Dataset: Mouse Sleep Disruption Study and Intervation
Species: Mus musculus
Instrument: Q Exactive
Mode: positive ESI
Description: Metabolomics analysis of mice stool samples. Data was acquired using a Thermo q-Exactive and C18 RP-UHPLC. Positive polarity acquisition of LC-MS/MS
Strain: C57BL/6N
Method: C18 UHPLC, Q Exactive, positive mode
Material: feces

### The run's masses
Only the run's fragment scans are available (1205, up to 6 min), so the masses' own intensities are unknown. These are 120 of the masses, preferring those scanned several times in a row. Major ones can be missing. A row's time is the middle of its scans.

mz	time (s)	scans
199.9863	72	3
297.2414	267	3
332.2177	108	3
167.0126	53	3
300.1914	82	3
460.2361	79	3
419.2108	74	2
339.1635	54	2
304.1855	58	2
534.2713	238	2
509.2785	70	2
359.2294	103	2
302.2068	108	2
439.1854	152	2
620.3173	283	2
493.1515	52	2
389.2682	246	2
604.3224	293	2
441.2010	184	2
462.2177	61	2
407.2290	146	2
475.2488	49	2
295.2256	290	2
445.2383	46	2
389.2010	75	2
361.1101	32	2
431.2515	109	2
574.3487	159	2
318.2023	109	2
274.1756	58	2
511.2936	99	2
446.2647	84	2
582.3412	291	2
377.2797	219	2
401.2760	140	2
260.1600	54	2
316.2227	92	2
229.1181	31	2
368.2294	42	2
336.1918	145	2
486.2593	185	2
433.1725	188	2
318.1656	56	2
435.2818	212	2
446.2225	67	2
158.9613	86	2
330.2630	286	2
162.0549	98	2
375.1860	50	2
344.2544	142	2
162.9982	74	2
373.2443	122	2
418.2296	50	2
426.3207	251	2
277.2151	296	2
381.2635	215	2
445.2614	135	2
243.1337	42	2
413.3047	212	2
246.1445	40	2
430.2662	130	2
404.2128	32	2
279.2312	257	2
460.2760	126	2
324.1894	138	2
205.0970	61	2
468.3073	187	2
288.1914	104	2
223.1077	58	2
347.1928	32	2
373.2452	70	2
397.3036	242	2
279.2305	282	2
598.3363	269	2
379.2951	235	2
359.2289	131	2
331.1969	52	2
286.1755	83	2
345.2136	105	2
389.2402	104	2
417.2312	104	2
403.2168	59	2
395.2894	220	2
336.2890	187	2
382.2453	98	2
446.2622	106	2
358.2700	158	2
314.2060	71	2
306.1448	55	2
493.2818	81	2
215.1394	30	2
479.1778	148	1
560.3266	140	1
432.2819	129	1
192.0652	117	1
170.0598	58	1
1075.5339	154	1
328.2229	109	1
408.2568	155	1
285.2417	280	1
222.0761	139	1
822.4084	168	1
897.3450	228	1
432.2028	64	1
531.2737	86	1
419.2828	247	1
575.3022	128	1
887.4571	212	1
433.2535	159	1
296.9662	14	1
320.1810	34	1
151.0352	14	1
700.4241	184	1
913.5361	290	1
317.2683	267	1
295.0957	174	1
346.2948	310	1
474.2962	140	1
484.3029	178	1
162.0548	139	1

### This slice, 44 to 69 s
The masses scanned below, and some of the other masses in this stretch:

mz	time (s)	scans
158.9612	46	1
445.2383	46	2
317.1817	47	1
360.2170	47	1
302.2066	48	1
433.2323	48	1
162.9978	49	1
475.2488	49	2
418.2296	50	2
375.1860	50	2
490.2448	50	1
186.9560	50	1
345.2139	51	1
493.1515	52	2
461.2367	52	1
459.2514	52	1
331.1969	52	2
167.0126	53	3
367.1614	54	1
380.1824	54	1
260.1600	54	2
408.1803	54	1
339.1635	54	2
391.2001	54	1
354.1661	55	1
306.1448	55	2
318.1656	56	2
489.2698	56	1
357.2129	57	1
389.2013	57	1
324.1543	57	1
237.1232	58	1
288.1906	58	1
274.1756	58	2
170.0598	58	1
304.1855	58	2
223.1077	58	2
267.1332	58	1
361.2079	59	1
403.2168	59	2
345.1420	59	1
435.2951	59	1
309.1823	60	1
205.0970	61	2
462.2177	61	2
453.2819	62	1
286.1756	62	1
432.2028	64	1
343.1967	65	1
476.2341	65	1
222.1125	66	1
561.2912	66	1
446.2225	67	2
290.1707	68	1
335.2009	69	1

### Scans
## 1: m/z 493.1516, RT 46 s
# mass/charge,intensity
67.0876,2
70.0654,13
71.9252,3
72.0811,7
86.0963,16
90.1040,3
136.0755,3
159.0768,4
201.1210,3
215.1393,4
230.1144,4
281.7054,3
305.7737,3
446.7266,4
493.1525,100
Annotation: Fragments with one fitting formula: 86.0963 C5H12N+, 72.0811 C4H10N+, 70.0654 C4H8N+.

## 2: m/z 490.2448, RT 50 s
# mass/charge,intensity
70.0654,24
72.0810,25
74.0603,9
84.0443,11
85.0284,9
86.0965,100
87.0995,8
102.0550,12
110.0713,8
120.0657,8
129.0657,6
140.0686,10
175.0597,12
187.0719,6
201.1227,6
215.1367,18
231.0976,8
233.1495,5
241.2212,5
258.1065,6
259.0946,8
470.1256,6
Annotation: Fragments with one fitting formula: 129.0657 C5H9N2O2+, 120.0657 C4H10NO3+, 102.0550 C4H8NO2+, 86.0965 C5H12N+, 85.0284 C4H5O2+, 84.0443 C4H6NO+, 74.0603 C3H8NO+, 72.0810 C4H10N+, 70.0654 C4H8N+.

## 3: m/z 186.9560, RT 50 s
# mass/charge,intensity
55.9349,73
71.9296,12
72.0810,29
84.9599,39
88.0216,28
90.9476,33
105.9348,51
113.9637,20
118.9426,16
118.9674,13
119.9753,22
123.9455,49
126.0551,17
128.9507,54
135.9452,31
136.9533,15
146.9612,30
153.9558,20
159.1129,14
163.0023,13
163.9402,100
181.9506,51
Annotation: Likely inorganic or metal-containing ion.

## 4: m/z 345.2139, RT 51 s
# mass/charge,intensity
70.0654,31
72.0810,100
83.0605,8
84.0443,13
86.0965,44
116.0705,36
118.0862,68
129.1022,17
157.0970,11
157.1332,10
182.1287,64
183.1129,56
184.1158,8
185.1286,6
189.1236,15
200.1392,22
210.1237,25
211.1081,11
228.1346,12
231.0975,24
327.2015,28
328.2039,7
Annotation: [M+H]+ of C15H28N4O5; a weak lead is Gln-Val-Val, CC(C)C(NC(=O)C(NC(=O)C(N)CCC(N)=O)C(C)C)C(=O)O or something close to it.
Candidates for C15H28N4O5 [M+H]+, with the chance of each: 0.39 Gln-Val-Val, CC(C)C(NC(=O)C(NC(=O)C(N)CCC(N)=O)C(C)C)C(=O)O | 0.61 not listed
Fragment ions: m/z 327.2015 C15H27N4O4+ (H2O lost) | m/z 231.0975 C9H15N2O5+ | m/z 228.1346 C10H18N3O3+ | m/z 211.1081 C10H15N2O3+ | m/z 210.1237 C10H16N3O2+ | m/z 200.1392 C9H18N3O2+ | m/z 189.1236 C8H17N2O3+ | m/z 185.1286 C9H17N2O2+ | m/z 183.1129 C9H15N2O2+ | m/z 182.1287 C9H16N3O+ | m/z 157.1332 C8H17N2O+ | m/z 157.0970 C7H13N2O2+ | m/z 129.1022 C6H13N2O+ | m/z 118.0862 C5H12NO2+ | m/z 116.0705 C5H10NO2+ | m/z 86.0965 C5H12N+ | m/z 84.0443 C4H6NO+ | m/z 83.0605 C4H7N2+ | m/z 72.0810 C4H10N+ | m/z 70.0654 C4H8N+

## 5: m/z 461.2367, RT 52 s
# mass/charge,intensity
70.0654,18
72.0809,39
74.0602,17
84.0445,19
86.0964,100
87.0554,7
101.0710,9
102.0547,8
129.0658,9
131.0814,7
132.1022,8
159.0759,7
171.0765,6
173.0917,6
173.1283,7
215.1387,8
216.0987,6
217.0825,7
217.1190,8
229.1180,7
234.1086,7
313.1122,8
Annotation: Fragments with one fitting formula: 173.0917 C7H13N2O3+, 159.0759 C6H11N2O3+, 132.1022 C6H14NO2+, 131.0814 C5H11N2O2+, 129.0658 C5H9N2O2+, 102.0547 C4H8NO2+, 101.0710 C4H9N2O+, 87.0554 C3H7N2O+, 86.0964 C5H12N+, 84.0445 C4H6NO+, 74.0602 C3H8NO+, 72.0809 C4H10N+, 70.0654 C4H8N+.

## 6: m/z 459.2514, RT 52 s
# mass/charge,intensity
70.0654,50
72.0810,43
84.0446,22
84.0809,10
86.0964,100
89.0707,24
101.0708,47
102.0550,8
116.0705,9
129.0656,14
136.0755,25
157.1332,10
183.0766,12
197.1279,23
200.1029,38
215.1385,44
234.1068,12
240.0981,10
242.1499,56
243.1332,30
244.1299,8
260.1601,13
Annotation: Fragments with one fitting formula: 129.0656 C5H9N2O2+, 116.0705 C5H10NO2+, 102.0550 C4H8NO2+, 101.0708 C4H9N2O+, 89.0707 C3H9N2O+, 86.0964 C5H12N+, 84.0809 C5H10N+, 84.0446 C4H6NO+, 72.0810 C4H10N+, 70.0654 C4H8N+. Ranked ion formulas (unconfirmed): C22H39N2O6S+, score 0.15.

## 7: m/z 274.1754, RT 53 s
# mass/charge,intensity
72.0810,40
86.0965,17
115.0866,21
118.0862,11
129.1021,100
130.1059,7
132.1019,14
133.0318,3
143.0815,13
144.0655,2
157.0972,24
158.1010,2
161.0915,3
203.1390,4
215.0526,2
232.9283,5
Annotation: [M+H]+ of C12H23N3O4; a weak lead is Gly-Val-Val, CC(C)C(NC(=O)C(NC(=O)CN)C(C)C)C(=O)O or something close to it.
Fragment ions: m/z 203.1390 C9H19N2O3+ (C3H5NO lost) | m/z 157.0972 C7H13N2O2+ | m/z 143.0815 C6H11N2O2+ | m/z 132.1019 C6H14NO2+ | m/z 129.1021 C6H13N2O+ | m/z 118.0862 C5H12NO2+ | m/z 115.0866 C5H11N2O+ | m/z 86.0965 C5H12N+ | m/z 72.0810 C4H10N+

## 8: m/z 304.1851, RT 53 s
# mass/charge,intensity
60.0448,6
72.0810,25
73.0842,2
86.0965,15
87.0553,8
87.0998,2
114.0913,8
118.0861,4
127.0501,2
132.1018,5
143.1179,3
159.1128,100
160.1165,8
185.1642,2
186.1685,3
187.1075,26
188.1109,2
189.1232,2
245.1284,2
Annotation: [M+H]+ of C13H25N3O5; a weak lead is Ser-Val-Val, CC(C)C(NC(=O)C(NC(=O)C(N)CO)C(C)C)C(=O)O or something close to it.
Fragment ions: m/z 187.1075 C8H15N2O3+ | m/z 159.1128 C7H15N2O2+ | m/z 132.1018 C6H14NO2+ | m/z 118.0861 C5H12NO2+ | m/z 114.0913 C6H12NO+ | m/z 87.0553 C3H7N2O+ | m/z 86.0965 C5H12N+ | m/z 72.0810 C4H10N+ | m/z 60.0448 C2H6NO+

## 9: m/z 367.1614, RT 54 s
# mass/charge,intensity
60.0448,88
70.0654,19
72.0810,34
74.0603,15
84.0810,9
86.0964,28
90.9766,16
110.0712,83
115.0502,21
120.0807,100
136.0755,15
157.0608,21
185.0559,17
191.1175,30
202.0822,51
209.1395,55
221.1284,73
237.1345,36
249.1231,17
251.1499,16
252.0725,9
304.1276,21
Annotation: [M+H]+ of C16H22N4O6; a weak lead is Ser-Asn-Phe, NC(=O)CC(NC(=O)C(N)CO)C(=O)NC(Cc1ccccc1)C(=O)O or something close to it. Class: Polypeptides.
Fragment ions: m/z 304.1276 C15H18N3O4+ (CH5NO2 lost) | m/z 249.1231 C13H17N2O3+ | m/z 237.1345 C11H17N4O2+ | m/z 221.1284 C12H17N2O2+ | m/z 209.1395 C10H17N4O+ | m/z 202.0822 C7H12N3O4+ | m/z 191.1175 C11H15N2O+ | m/z 185.0559 C7H9N2O4+ | m/z 157.0608 C6H9N2O3+ | m/z 136.0755 C8H10NO+ | m/z 120.0807 C8H10N+ | m/z 115.0502 C4H7N2O2+ | m/z 110.0712 C5H8N3+ | m/z 86.0964 C5H12N+ | m/z 84.0810 C5H10N+ | m/z 74.0603 C3H8NO+ | m/z 72.0810 C4H10N+ | m/z 70.0654 C4H8N+ | m/z 60.0448 C2H6NO+

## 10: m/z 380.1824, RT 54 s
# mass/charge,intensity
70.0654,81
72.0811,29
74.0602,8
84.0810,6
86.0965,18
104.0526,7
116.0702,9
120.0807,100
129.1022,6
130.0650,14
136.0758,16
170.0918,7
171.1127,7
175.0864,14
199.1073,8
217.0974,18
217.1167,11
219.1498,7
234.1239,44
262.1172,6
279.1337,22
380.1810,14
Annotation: Ion C18H26N3O6+, likely [M+H]+ of C18H25N3O6; structure open.
Fragment ions: m/z 380.1810 C18H26N3O6+ precursor | m/z 279.1337 C14H19N2O4+ | m/z 262.1172 C13H16N3O3+ | m/z 234.1239 C12H16N3O2+ | m/z 219.1498 C13H19N2O+ | m/z 217.0974 C12H13N2O2+ | m/z 199.1073 C9H15N2O3+ | m/z 175.0864 C10H11N2O+ | m/z 171.1127 C8H15N2O2+ | m/z 170.0918 C7H12N3O2+ | m/z 136.0758 C8H10NO+ | m/z 130.0650 C9H8N+ | m/z 129.1022 C6H13N2O+ | m/z 120.0807 C8H10N+ | m/z 116.0702 C5H10NO2+ | m/z 86.0965 C5H12N+ | m/z 84.0810 C5H10N+ | m/z 74.0602 C3H8NO+ | m/z 72.0811 C4H10N+ | m/z 70.0654 C4H8N+

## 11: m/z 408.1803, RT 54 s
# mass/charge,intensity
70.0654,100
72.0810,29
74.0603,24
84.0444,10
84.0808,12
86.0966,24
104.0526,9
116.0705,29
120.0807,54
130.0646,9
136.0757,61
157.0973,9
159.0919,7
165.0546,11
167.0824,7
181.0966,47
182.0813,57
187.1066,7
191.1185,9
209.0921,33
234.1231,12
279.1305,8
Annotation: Fragments with one fitting formula: 159.0919 C10H11N2+, 157.0973 C7H13N2O2+, 136.0757 C8H10NO+, 130.0646 C9H8N+, 120.0807 C8H10N+, 116.0705 C5H10NO2+, 86.0966 C5H12N+, 84.0808 C5H10N+, 84.0444 C4H6NO+, 74.0603 C3H8NO+, 72.0810 C4H10N+, 70.0654 C4H8N+. Ranked ion formulas (unconfirmed): C16H30N3O7S+, score 0.13.

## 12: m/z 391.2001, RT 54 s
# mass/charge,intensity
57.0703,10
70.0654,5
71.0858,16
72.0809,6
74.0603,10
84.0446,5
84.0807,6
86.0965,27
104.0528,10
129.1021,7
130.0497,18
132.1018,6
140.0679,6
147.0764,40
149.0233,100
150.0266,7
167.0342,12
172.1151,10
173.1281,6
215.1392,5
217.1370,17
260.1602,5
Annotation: Likely Pro-Phe-Gln, NC(=O)CCC(NC(=O)C(Cc1ccccc1)NC(=O)C1CCCN1)C(=O)O or a close isomer (C19H26N4O5, [M+H]+).
Fragment ions: m/z 260.1602 C11H22N3O4+ | m/z 215.1392 C10H19N2O3+ | m/z 173.1281 C8H17N2O2+ | m/z 149.0233 C8H5O3+ | m/z 147.0764 C5H11N2O3+ | m/z 132.1018 C6H14NO2+ | m/z 130.0497 C5H8NO3+ | m/z 129.1021 C6H13N2O+ | m/z 86.0965 C5H12N+ | m/z 84.0807 C5H10N+ | m/z 84.0446 C4H6NO+ | m/z 74.0603 C3H8NO+ | m/z 72.0809 C4H10N+ | m/z 71.0858 C5H11+ | m/z 70.0654 C4H8N+ | m/z 57.0703 C4H9+

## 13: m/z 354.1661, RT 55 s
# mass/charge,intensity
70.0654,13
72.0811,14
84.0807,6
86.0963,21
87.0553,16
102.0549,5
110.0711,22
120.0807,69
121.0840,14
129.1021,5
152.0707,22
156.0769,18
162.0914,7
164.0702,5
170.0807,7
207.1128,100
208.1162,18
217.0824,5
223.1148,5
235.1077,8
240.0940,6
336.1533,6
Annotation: [M+H]+ of C16H23N3O6; a weak lead is Ser-Phe-Thr, CC(O)C(NC(=O)C(Cc1ccccc1)NC(=O)C(N)CO)C(=O)O or something close to it. Class: Polypeptides.
Fragment ions: m/z 336.1533 C16H22N3O5+ (H2O lost) | m/z 235.1077 C12H15N2O3+ | m/z 217.0824 C8H13N2O5+ | m/z 207.1128 C11H15N2O2+ | m/z 170.0807 C8H12NO3+ | m/z 164.0702 C9H10NO2+ | m/z 162.0914 C10H12NO+ | m/z 156.0769 C6H10N3O2+ | m/z 152.0707 C8H10NO2+ | m/z 129.1021 C6H13N2O+ | m/z 120.0807 C8H10N+ | m/z 110.0711 C5H8N3+ | m/z 102.0549 C4H8NO2+ | m/z 87.0553 C3H7N2O+ | m/z 86.0963 C5H12N+ | m/z 84.0807 C5H10N+ | m/z 72.0811 C4H10N+ | m/z 70.0654 C4H8N+

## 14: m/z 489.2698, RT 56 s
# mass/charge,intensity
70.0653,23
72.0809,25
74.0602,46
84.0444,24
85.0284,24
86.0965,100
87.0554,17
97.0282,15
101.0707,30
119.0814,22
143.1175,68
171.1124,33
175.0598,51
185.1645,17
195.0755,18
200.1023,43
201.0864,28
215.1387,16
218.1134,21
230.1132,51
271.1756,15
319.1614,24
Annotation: Ion C20H37N6O8+, likely [M+H]+ of C20H36N6O8; structure open.
Fragment ions: m/z 319.1614 C12H23N4O6+ | m/z 271.1756 C12H23N4O3+ | m/z 230.1132 C9H16N3O4+ | m/z 218.1134 C8H16N3O4+ | m/z 215.1387 C10H19N2O3+ | m/z 201.0864 C8H13N2O4+ | m/z 200.1023 C8H14N3O3+ | m/z 195.0755 C9H11N2O3+ | m/z 185.1645 C10H21N2O+ | m/z 175.0598 C7H11O5+ | m/z 171.1124 C8H15N2O2+ | m/z 143.1175 C7H15N2O+ | m/z 119.0814 C4H11N2O2+ | m/z 101.0707 C4H9N2O+ | m/z 97.0282 C5H5O2+ | m/z 87.0554 C3H7N2O+ | m/z 86.0965 C5H12N+ | m/z 85.0284 C4H5O2+ | m/z 84.0444 C4H6NO+ | m/z 74.0602 C3H8NO+ | m/z 72.0809 C4H10N+ | m/z 70.0653 C4H8N+

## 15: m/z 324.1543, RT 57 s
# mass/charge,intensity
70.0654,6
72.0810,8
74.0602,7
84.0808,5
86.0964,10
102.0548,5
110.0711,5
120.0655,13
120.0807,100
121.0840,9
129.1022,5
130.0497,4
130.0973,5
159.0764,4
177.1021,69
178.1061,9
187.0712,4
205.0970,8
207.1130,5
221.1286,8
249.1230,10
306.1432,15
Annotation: [M+H]+ of C15H21N3O5; a weak lead is Gly-Phe-Thr, CC(O)C(NC(=O)C(Cc1ccccc1)NC(=O)CN)C(=O)O or something close to it.
Fragment ions: m/z 306.1432 C15H20N3O4+ (H2O lost) | m/z 249.1230 C13H17N2O3+ (C2H5NO2 lost) | m/z 221.1286 C12H17N2O2+ | m/z 207.1130 C11H15N2O2+ | m/z 205.0970 C11H13N2O2+ | m/z 187.0712 C7H11N2O4+ | m/z 177.1021 C10H13N2O+ | m/z 159.0764 C6H11N2O3+ | m/z 130.0973 C5H12N3O+ | m/z 129.1022 C6H13N2O+ | m/z 120.0807 C8H10N+ | m/z 120.0655 C4H10NO3+ | m/z 110.0711 C5H8N3+ | m/z 102.0548 C4H8NO2+ | m/z 86.0964 C5H12N+ | m/z 84.0808 C5H10N+ | m/z 74.0602 C3H8NO+ | m/z 72.0810 C4H10N+ | m/z 70.0654 C4H8N+

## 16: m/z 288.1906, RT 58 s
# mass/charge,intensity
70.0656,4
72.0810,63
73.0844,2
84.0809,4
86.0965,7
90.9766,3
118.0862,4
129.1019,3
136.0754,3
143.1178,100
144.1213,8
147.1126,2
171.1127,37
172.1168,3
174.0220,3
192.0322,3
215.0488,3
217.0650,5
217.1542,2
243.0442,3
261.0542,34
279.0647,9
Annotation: [M+H]+ of C13H25N3O4; a weak lead is Ala-Val-Val, CC(N)C(=O)NC(C(=O)NC(C(=O)O)C(C)C)C(C)C or something close to it.
Fragment ions: m/z 171.1127 C8H15N2O2+ | m/z 143.1178 C7H15N2O+ | m/z 118.0862 C5H12NO2+ | m/z 86.0965 C5H12N+ | m/z 84.0809 C5H10N+ | m/z 72.0810 C4H10N+ | m/z 70.0656 C4H8N+

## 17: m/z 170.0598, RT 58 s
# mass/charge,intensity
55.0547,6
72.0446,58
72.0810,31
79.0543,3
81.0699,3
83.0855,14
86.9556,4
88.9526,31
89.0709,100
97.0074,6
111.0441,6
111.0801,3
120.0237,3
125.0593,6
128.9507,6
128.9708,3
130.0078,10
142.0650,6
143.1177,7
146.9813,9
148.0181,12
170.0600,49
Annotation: Ion formula probably C11H8NO+. Possibly formed in the source. Much of the strong signal is not assigned to this ion.

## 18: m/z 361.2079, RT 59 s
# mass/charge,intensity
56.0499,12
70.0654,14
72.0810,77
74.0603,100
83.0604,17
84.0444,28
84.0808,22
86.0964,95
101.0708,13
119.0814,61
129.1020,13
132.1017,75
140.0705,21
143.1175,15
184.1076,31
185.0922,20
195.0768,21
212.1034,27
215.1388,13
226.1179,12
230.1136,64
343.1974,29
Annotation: [M+H]+ of C15H28N4O6; a weak lead is Gln-Thr-Leu, CC(C)CC(NC(=O)C(NC(=O)C(N)CCC(N)=O)C(C)O)C(=O)O or something close to it.
Candidates for C15H28N4O6 [M+H]+, with the chance of each: 0.30 Gln-Thr-Leu, CC(C)CC(NC(=O)C(NC(=O)C(N)CCC(N)=O)C(C)O)C(=O)O | 0.11 Gln-Thr-Ile, CCC(C)C(NC(=O)C(NC(=O)C(N)CCC(N)=O)C(C)O)C(=O)O | 0.59 not listed
Fragment ions: m/z 343.1974 C15H27N4O5+ (H2O lost) | m/z 230.1136 C9H16N3O4+ | m/z 226.1179 C10H16N3O3+ | m/z 215.1388 C10H19N2O3+ | m/z 212.1034 C9H14N3O3+ | m/z 195.0768 C9H11N2O3+ | m/z 185.0922 C8H13N2O3+ | m/z 184.1076 C8H14N3O2+ | m/z 143.1175 C7H15N2O+ | m/z 140.0705 C7H10NO2+ | m/z 132.1017 C6H14NO2+ | m/z 129.1020 C6H13N2O+ | m/z 119.0814 C4H11N2O2+ | m/z 101.0708 C4H9N2O+ | m/z 86.0964 C5H12N+ | m/z 84.0808 C5H10N+ | m/z 84.0444 C4H6NO+ | m/z 83.0604 C4H7N2+ | m/z 74.0603 C3H8NO+ | m/z 72.0810 C4H10N+ | m/z 70.0654 C4H8N+ | m/z 56.0499 C3H6N+

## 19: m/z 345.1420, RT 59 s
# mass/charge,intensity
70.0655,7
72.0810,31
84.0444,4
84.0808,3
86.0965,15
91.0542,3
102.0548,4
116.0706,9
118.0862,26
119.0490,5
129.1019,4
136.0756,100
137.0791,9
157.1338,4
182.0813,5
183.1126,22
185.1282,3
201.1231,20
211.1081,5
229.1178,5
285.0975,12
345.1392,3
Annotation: Fragments with one fitting formula: 136.0756 C8H10NO+, 118.0862 C5H12NO2+, 116.0706 C5H10NO2+, 86.0965 C5H12N+, 72.0810 C4H10N+, 70.0655 C4H8N+. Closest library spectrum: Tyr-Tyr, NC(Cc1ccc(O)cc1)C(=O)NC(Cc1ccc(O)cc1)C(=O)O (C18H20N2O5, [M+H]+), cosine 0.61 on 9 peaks; too weak to name it. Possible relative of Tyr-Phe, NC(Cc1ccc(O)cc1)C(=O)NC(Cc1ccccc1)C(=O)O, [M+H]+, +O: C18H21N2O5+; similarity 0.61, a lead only.

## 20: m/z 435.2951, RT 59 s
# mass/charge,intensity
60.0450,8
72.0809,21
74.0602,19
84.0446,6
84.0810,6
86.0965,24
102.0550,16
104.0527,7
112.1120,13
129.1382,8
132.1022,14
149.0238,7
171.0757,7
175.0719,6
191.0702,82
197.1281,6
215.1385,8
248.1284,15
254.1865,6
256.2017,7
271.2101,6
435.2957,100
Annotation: Fragments with one fitting formula: 171.0757 C7H11N2O3+, 132.1022 C6H14NO2+, 129.1382 C7H17N2+, 112.1120 C7H14N+, 102.0550 C4H8NO2+, 86.0965 C5H12N+, 84.0810 C5H10N+, 84.0446 C4H6NO+, 74.0602 C3H8NO+, 72.0809 C4H10N+, 60.0450 C2H6NO+. Ranked ion formulas (unconfirmed): C23H39N4O4+, score 0.15.

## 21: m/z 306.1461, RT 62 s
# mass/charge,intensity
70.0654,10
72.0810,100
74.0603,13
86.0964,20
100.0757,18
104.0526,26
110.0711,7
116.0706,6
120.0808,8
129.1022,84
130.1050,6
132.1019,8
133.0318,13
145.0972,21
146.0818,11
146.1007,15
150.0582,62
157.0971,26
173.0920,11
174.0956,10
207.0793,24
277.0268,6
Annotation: Ion C12H24N3O4S+, likely [M+H]+ of C12H23N3O4S; structure open. Class: Carboxylic acids and derivatives.
Candidates for C12H23N3O4S [M+H]+, with the chance of each: 0.23 Val-Gly-Met, CSCCC(NC(=O)CNC(=O)C(N)C(C)C)C(=O)O | 0.10 Gly-Val-Met, CSCCC(NC(=O)C(NC(=O)CN)C(C)C)C(=O)O | 0.67 not listed
Fragment ions: m/z 207.0793 C7H15N2O3S+ (C5H9NO lost) | m/z 173.0920 C7H13N2O3+ | m/z 157.0971 C7H13N2O2+ | m/z 150.0582 C5H12NO2S+ | m/z 146.0818 C6H12NO3+ | m/z 145.0972 C6H13N2O2+ | m/z 133.0318 C5H9O2S+ | m/z 132.1019 C6H14NO2+ | m/z 129.1022 C6H13N2O+ | m/z 120.0808 C8H10N+ | m/z 116.0706 C5H10NO2+ | m/z 110.0711 C5H8N3+ | m/z 104.0526 C4H10NS+ | m/z 100.0757 C5H10NO+ | m/z 86.0964 C5H12N+ | m/z 74.0603 C3H8NO+ | m/z 72.0810 C4H10N+ | m/z 70.0654 C4H8N+

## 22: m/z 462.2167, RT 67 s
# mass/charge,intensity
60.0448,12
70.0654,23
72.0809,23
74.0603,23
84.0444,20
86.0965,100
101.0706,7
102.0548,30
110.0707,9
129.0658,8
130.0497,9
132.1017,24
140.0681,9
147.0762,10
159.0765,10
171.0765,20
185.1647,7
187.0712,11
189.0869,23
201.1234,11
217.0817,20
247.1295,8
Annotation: Fragments with one fitting formula: 159.0765 C6H11N2O3+, 147.0762 C5H11N2O3+, 130.0497 C5H8NO3+, 129.0658 C5H9N2O2+, 110.0707 C5H8N3+, 102.0548 C4H8NO2+, 101.0706 C4H9N2O+, 86.0965 C5H12N+, 84.0444 C4H6NO+, 74.0603 C3H8NO+, 72.0809 C4H10N+, 70.0654 C4H8N+, 60.0448 C2H6NO+.

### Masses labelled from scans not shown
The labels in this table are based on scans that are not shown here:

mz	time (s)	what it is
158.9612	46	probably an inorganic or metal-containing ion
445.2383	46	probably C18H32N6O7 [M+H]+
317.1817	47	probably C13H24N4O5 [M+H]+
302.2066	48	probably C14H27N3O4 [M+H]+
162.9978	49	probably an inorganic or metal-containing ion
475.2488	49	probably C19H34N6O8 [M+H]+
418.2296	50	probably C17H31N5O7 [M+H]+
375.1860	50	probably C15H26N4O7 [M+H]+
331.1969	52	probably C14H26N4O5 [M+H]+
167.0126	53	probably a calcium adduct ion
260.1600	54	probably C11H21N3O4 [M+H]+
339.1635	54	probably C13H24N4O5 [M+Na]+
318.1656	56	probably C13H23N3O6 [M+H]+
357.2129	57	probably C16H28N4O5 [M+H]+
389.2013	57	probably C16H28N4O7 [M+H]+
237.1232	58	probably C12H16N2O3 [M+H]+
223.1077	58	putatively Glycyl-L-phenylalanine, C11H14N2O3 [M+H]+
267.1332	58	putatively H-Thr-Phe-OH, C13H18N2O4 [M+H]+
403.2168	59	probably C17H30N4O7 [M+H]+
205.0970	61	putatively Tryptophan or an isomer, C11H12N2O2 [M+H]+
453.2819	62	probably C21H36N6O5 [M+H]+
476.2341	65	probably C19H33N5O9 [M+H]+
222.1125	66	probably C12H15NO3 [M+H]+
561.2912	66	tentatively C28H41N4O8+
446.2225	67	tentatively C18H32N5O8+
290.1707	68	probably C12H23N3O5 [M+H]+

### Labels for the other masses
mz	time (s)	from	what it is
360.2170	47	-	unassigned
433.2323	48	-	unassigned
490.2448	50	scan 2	unassigned
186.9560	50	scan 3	probably an inorganic or metal-containing ion
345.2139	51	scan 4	tentatively Gln-Val-Val or an isomer, C15H28N4O5 [M+H]+
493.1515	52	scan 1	unassigned
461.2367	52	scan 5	unassigned
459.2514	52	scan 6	unassigned
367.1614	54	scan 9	tentatively Ser-Asn-Phe or an isomer, C16H22N4O6 [M+H]+
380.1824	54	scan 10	probably C18H25N3O6 [M+H]+
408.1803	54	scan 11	unassigned
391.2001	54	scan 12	likely Pro-Phe-Gln or an isomer, C19H26N4O5 [M+H]+
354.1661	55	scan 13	tentatively Ser-Phe-Thr or an isomer, C16H23N3O6 [M+H]+
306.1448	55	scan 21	probably C12H23N3O4S [M+H]+
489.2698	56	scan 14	probably C20H36N6O8 [M+H]+
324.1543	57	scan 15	tentatively Gly-Phe-Thr or an isomer, C15H21N3O5 [M+H]+
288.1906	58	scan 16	tentatively Ala-Val-Val or an isomer, C13H25N3O4 [M+H]+
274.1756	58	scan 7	tentatively Gly-Val-Val or an isomer, C12H23N3O4 [M+H]+
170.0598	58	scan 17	tentatively C11H8NO+ (the spectrum may be mixed)
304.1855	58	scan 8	tentatively Ser-Val-Val or an isomer, C13H25N3O5 [M+H]+
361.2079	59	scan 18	tentatively Gln-Thr-Leu or an isomer, C15H28N4O6 [M+H]+
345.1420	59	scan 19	unassigned
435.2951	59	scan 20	unassigned
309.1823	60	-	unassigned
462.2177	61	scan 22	unassigned
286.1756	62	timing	probably [M+H-H2O]+ of the molecule that gives 304.1855 (tentatively Ser-Val-Val or an isomer)
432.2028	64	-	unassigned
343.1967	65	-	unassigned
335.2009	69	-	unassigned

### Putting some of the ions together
- At 58 s, 2 masses probably come from one molecule, tentatively Ser-Val-Val or an isomer (C13H25N3O5): 304.1855 [M+H]+ and 286.1756 [M+H-H2O]+.